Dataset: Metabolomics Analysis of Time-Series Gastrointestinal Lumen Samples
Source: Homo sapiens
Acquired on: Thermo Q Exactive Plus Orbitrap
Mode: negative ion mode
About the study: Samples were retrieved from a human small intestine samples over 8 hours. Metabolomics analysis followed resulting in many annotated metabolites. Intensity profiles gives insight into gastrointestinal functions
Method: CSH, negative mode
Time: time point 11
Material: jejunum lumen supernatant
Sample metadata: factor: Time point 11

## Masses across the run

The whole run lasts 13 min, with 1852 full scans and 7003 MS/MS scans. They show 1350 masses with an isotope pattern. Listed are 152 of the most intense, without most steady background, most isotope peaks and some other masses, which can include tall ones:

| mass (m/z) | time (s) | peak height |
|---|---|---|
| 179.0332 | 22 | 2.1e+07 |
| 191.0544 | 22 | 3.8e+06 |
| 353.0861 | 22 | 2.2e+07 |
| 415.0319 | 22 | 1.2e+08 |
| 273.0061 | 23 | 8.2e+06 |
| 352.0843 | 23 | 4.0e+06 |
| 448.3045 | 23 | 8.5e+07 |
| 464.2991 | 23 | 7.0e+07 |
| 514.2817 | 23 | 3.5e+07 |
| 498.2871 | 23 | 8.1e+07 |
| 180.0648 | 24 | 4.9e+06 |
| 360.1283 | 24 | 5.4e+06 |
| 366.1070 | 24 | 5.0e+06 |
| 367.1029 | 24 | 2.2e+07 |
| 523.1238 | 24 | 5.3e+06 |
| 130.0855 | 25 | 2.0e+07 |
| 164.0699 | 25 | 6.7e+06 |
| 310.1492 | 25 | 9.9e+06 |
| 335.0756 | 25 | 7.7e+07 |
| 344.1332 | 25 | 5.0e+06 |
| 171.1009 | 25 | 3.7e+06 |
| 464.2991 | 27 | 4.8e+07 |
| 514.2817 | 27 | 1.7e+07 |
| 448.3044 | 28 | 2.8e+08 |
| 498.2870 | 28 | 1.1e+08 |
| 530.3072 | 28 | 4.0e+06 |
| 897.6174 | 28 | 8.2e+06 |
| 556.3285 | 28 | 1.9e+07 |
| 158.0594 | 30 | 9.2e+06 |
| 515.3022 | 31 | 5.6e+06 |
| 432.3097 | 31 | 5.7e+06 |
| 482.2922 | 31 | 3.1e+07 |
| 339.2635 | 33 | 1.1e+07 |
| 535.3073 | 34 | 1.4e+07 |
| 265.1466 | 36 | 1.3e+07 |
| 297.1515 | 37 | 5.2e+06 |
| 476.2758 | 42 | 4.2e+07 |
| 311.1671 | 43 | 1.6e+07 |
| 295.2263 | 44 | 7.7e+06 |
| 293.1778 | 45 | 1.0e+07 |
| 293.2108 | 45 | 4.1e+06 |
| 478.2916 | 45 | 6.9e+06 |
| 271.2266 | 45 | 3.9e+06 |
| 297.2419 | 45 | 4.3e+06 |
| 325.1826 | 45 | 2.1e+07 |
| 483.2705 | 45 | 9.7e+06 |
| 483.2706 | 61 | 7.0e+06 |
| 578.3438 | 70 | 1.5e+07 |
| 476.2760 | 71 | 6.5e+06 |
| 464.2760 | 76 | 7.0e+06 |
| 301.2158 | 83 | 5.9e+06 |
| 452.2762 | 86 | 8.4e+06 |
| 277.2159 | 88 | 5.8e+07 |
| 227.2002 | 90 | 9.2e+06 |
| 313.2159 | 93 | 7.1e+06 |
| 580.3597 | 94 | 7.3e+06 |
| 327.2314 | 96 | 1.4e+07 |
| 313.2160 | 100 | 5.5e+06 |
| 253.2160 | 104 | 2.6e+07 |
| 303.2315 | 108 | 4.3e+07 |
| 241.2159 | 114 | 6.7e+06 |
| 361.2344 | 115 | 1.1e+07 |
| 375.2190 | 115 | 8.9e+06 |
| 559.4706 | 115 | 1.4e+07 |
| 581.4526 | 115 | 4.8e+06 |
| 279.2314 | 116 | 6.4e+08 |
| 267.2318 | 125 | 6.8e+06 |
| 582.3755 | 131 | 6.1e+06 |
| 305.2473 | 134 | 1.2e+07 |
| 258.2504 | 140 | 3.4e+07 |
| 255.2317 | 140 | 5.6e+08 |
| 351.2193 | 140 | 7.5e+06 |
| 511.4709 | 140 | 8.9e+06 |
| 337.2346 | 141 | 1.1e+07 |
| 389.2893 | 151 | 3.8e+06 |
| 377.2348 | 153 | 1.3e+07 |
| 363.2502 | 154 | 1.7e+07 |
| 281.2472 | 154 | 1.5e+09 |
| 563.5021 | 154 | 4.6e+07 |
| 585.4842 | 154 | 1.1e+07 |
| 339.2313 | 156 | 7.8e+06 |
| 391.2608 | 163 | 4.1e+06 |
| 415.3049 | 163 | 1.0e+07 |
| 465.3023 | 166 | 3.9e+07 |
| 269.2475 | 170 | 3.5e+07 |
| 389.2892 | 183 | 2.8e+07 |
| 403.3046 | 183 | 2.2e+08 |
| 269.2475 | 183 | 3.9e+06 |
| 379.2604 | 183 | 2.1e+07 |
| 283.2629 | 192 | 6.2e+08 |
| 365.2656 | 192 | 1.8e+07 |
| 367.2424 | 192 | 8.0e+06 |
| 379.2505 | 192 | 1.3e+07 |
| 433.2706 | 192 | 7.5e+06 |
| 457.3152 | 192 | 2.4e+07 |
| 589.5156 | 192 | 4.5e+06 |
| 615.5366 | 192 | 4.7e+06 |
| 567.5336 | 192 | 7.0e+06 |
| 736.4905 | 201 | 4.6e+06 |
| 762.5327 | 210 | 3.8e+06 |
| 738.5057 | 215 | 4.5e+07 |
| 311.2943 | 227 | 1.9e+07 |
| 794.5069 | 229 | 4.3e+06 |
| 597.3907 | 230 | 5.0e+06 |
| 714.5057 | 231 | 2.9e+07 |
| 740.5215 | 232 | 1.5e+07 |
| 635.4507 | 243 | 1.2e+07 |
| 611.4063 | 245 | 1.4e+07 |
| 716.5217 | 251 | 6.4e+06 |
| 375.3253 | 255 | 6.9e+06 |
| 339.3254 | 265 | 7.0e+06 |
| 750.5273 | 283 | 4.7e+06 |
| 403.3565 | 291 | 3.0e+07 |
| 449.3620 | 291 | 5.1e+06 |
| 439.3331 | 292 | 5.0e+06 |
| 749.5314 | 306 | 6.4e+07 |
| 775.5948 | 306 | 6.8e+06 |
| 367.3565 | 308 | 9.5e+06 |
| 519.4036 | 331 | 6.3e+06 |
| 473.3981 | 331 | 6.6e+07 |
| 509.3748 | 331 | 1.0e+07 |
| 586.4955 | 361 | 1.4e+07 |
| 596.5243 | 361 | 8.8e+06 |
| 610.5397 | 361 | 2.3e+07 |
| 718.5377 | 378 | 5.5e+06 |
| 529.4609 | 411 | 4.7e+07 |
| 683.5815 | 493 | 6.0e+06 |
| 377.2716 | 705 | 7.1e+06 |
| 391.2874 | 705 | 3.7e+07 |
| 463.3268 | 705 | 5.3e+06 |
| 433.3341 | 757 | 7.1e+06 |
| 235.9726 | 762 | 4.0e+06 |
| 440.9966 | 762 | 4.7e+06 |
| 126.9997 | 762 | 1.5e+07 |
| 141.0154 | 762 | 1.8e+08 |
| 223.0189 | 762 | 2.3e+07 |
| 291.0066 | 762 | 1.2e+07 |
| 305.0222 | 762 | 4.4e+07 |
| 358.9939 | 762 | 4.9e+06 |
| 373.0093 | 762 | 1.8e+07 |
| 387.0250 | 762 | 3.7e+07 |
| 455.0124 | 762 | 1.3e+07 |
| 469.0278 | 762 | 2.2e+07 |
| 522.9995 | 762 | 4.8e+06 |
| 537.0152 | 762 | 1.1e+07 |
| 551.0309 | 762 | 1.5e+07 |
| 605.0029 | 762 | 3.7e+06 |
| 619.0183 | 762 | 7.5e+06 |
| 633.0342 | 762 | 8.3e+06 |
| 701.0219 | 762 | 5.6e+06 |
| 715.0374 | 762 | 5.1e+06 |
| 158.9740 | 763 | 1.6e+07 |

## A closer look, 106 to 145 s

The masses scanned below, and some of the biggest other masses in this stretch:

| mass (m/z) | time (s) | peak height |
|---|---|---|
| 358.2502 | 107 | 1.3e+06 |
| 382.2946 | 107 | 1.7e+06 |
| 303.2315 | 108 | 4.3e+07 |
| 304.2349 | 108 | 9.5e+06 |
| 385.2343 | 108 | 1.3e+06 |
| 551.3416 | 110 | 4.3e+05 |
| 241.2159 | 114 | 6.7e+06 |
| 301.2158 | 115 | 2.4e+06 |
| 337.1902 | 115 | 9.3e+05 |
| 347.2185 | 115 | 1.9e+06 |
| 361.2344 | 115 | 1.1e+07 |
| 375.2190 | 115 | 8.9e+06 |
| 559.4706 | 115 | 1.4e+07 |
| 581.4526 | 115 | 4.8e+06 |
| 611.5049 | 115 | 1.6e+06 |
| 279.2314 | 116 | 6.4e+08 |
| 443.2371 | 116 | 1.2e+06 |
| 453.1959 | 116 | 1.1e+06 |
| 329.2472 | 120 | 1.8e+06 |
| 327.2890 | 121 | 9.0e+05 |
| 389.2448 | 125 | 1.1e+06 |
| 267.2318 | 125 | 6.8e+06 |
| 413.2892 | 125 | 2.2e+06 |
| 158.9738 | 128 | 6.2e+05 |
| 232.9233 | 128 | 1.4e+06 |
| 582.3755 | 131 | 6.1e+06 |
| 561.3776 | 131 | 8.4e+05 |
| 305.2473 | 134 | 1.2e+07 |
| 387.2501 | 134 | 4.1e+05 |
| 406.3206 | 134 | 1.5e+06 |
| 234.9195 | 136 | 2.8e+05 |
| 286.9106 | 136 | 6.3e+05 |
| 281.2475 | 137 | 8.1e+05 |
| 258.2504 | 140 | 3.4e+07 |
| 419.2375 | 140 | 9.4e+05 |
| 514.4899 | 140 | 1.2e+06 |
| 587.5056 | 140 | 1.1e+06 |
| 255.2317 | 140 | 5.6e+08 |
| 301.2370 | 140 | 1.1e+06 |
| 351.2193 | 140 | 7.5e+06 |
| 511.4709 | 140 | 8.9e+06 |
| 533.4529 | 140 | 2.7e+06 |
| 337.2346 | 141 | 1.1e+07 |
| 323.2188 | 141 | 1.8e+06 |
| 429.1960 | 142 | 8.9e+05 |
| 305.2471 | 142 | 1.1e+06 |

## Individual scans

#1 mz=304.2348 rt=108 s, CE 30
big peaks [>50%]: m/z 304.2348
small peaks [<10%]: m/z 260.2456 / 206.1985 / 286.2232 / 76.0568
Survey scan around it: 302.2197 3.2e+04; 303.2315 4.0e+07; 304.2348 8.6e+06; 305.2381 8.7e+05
The ion is C20H31O2-. What was isolated is the M+1 isotope of that ion.

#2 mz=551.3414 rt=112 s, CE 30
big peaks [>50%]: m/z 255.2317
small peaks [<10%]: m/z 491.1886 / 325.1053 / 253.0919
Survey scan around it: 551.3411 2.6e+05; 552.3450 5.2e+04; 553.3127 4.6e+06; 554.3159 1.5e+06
Ion formula probably C27H51O11-. Estimated probability 0.68.
Peaks:
  253.0919: C9H17O8-
  255.2317: C16H31O2-

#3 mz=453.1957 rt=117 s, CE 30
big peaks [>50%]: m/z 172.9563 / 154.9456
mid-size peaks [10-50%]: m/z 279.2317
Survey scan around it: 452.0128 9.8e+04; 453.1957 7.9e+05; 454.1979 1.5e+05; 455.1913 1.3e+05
Formula candidates: C20H37O7S2- 0.09.

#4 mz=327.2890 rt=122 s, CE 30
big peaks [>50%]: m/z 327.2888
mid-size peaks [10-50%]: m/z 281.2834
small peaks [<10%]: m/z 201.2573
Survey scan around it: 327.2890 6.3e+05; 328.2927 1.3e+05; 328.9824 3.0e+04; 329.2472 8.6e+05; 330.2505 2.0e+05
The ion is C20H39O3-. Estimated probability 1.00.
Peaks:
  281.2834: C19H37O- (CH2O2 lost)
  327.2888: C20H39O3- precursor

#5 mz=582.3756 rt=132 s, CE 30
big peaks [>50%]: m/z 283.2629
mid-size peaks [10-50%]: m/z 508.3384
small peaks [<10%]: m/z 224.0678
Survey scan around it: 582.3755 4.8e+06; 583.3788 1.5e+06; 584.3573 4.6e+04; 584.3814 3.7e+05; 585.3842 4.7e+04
C26H54NO7P, seen as [M+CH3COO]-: LPC 18:0. Belongs to lysophosphatidylcholine.
Peaks:
  224.0678: C7H15NO5P-
  283.2629: C18H35O2-
  508.3384: C25H51NO7P- (C3H6O2 lost)

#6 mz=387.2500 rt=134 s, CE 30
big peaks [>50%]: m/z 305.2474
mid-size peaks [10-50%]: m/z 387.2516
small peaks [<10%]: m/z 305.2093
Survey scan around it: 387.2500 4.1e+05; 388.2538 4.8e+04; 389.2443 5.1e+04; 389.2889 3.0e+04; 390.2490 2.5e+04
Ion formula probably C24H35O4-. A better scan would help confirm this. Estimated probability 0.68.
Peaks:
  305.2093: C19H29O3- (C5H6O lost)
  305.2474: C20H33O2- (C4H2O2 lost)
  387.2516: C24H35O4- precursor

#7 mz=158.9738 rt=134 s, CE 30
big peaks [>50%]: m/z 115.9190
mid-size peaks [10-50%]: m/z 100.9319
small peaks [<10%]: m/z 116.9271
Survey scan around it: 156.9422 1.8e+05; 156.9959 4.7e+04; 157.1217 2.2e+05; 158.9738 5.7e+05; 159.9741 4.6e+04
Reads as inorganic or metal-containing ion. Estimated probability 0.80.

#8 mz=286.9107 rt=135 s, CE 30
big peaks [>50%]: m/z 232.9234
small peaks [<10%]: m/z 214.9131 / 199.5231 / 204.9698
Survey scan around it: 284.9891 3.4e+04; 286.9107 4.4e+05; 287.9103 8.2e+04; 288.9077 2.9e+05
Reads as metal adduct ion. Estimated probability 0.62.

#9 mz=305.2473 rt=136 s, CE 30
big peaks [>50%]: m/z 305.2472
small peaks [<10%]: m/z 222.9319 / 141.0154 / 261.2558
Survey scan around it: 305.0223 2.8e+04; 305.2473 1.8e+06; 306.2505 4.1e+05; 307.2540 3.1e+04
The ion is C20H33O2-. A better scan would help confirm this.

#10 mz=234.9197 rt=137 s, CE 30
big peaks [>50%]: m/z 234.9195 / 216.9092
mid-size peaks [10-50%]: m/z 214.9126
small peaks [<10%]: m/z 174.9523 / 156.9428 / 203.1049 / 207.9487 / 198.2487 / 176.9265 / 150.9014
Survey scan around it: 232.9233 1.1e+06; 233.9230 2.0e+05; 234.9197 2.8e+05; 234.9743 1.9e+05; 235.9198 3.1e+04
Neutral losses: H2O to 216.9092, HF to 214.9126.

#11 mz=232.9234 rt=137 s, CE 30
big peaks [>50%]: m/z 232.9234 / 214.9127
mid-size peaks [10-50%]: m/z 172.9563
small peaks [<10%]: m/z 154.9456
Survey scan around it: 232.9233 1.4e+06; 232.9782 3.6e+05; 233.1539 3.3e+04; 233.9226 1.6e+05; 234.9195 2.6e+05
Reads as inorganic or metal-containing ion. Estimated probability 0.80.

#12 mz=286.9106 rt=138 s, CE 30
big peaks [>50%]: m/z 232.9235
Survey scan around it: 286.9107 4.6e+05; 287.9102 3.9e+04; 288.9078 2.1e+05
Reads as metal adduct ion. Estimated probability 0.62.

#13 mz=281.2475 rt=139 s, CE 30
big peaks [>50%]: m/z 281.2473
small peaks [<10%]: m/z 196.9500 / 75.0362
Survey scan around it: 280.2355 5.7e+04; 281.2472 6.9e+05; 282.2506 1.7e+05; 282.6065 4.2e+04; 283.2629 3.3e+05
The ion is C18H33O2-. A better scan would help confirm this.

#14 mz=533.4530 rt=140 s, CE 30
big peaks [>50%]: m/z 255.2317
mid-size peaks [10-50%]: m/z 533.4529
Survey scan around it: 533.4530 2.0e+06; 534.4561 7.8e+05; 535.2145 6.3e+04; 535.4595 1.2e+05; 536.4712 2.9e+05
Likely formula C32H64O4 ([M+Na-2H]-, ion C32H62NaO4-). Another ion of the same compound would help confirm this. Estimated probability 0.71.
Peaks:
  255.2317: C16H31O2-
  533.4529: C32H62NaO4- precursor

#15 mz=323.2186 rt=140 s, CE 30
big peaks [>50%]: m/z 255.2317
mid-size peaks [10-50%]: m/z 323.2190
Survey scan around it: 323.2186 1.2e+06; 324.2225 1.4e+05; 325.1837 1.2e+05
The ion is C17H32NaO4-. Estimated probability 0.98. Class: Fatty Acyls. Another ion of the same compound would help confirm this.
Peaks:
  255.2317: C16H31O2- (CHNaO2 lost)
  323.2190: C17H32NaO4- precursor

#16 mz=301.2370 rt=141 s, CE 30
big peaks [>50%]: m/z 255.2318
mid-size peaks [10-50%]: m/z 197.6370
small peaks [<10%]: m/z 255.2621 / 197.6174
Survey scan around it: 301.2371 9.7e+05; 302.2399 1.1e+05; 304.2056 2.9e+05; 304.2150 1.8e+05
The ion is C17H33O4-. Estimated probability 1.00. Class: Fatty Acyls.
Peaks:
  255.2318: C16H31O2- (CH2O2 lost)

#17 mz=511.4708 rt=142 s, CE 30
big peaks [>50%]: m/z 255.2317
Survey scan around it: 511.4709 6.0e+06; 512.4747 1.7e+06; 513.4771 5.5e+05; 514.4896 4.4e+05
Appears at about the same time as scan 14, and the two masses fit one molecule, C32H64O4, as [M+Na-2H]- there and [M-H]- here. The ion is then C32H63O4-.
Peaks:
  255.2317: C16H31O2-

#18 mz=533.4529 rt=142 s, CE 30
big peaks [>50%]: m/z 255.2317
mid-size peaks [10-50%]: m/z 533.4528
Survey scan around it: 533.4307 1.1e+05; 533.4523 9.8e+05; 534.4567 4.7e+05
Elutes with scan 16, and the two masses fit one molecule, C16H32O2, as [M+HCOO]- there and [2M+Na-2H]- here. So this ion is probably C32H62NaO4-.
Peaks:
  255.2317: C16H31O2-
  533.4528: C32H62NaO4- precursor

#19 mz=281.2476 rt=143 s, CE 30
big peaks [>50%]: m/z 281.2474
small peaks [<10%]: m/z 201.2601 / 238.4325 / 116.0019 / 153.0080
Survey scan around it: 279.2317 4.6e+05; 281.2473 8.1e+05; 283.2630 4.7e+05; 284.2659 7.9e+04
Ion formula probably C18H33O2-. A better scan would help confirm this.

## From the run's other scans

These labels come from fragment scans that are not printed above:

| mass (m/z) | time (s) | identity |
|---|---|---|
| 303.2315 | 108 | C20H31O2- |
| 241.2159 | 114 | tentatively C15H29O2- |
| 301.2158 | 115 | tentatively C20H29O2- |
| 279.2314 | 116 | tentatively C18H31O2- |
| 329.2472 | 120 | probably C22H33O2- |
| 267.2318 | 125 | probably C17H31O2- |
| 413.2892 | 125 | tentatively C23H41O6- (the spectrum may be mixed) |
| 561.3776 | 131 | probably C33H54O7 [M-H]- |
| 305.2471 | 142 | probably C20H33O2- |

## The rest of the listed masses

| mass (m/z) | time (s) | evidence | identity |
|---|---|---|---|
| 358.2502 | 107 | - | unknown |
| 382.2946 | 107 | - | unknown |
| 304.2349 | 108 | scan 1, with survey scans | probably an isotope peak of 303.2315 |
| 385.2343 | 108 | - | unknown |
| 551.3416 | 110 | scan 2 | tentatively C27H51O11- |
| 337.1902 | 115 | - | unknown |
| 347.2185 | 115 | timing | probably [M-H+HCOONa]- of the molecule that gives 279.2314 (tentatively C18H32O2) |
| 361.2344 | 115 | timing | probably [M-H+CH3COONa]- of the molecule that gives 279.2314 (tentatively C18H32O2) |
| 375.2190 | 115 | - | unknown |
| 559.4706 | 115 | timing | probably [2M-H]- of the molecule that gives 279.2314 (tentatively C18H32O2) |
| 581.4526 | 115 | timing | probably [2M+Na-2H]- of the molecule that gives 279.2314 (tentatively C18H32O2) |
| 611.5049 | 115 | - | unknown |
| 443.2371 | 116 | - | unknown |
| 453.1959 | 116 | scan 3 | unknown |
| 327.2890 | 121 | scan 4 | C20H39O3- |
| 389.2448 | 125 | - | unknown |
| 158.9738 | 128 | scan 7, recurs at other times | probably an inorganic or metal-containing ion (perhaps background, or a peak's tail) |
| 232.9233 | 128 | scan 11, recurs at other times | probably an inorganic or metal-containing ion (perhaps background, or a peak's tail) |
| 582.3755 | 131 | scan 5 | putatively LPC 18:0, C26H54NO7P [M+CH3COO]- |
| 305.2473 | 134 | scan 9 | probably C20H33O2- |
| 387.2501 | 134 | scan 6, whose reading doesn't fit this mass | unknown |
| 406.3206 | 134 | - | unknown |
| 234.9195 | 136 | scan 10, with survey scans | probably an isotope peak of 232.9233 |
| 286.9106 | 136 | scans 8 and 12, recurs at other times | probably a metal adduct ion (perhaps background, or a peak's tail) |
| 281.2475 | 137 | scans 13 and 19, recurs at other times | probably C18H33O2- (perhaps background, or a peak's tail) |
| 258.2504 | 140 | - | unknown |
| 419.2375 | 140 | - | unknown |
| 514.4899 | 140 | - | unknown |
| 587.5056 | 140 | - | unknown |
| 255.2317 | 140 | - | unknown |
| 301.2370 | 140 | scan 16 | C17H33O4-, which with 323.2188 and 337.2346 fits [M+HCOO]- of C16H32O2 |
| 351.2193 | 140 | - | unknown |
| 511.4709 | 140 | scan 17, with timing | probably [M-H]- of the molecule that gives 533.4529 (C32H64O4) |
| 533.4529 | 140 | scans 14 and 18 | probably C32H64O4 [M+Na-2H]- |
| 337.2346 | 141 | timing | probably [M-H+CH3COONa]- of the molecule that gives 301.2370 (C16H32O2) |
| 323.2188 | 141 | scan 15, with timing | probably [M-H+HCOONa]- of the molecule that gives 301.2370 (C16H32O2) |
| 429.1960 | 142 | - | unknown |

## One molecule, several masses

- At 116 s, 5 masses probably come from one molecule, C18H32O2: 279.2314 [M-H]-, 347.2185 [M-H+HCOONa]-, 361.2344 [M-H+CH3COONa]-, 559.4706 [2M-H]- and 581.4526 [2M+Na-2H]-.
- At 140 s, 2 masses probably come from one molecule, C32H64O4: 533.4529 [M+Na-2H]- and 511.4709 [M-H]-.
- At 140 s, 3 masses probably come from one molecule, C16H32O2: 301.2370 [M+HCOO]-, 323.2188 [M-H+HCOONa]- and 337.2346 [M-H+CH3COONa]-.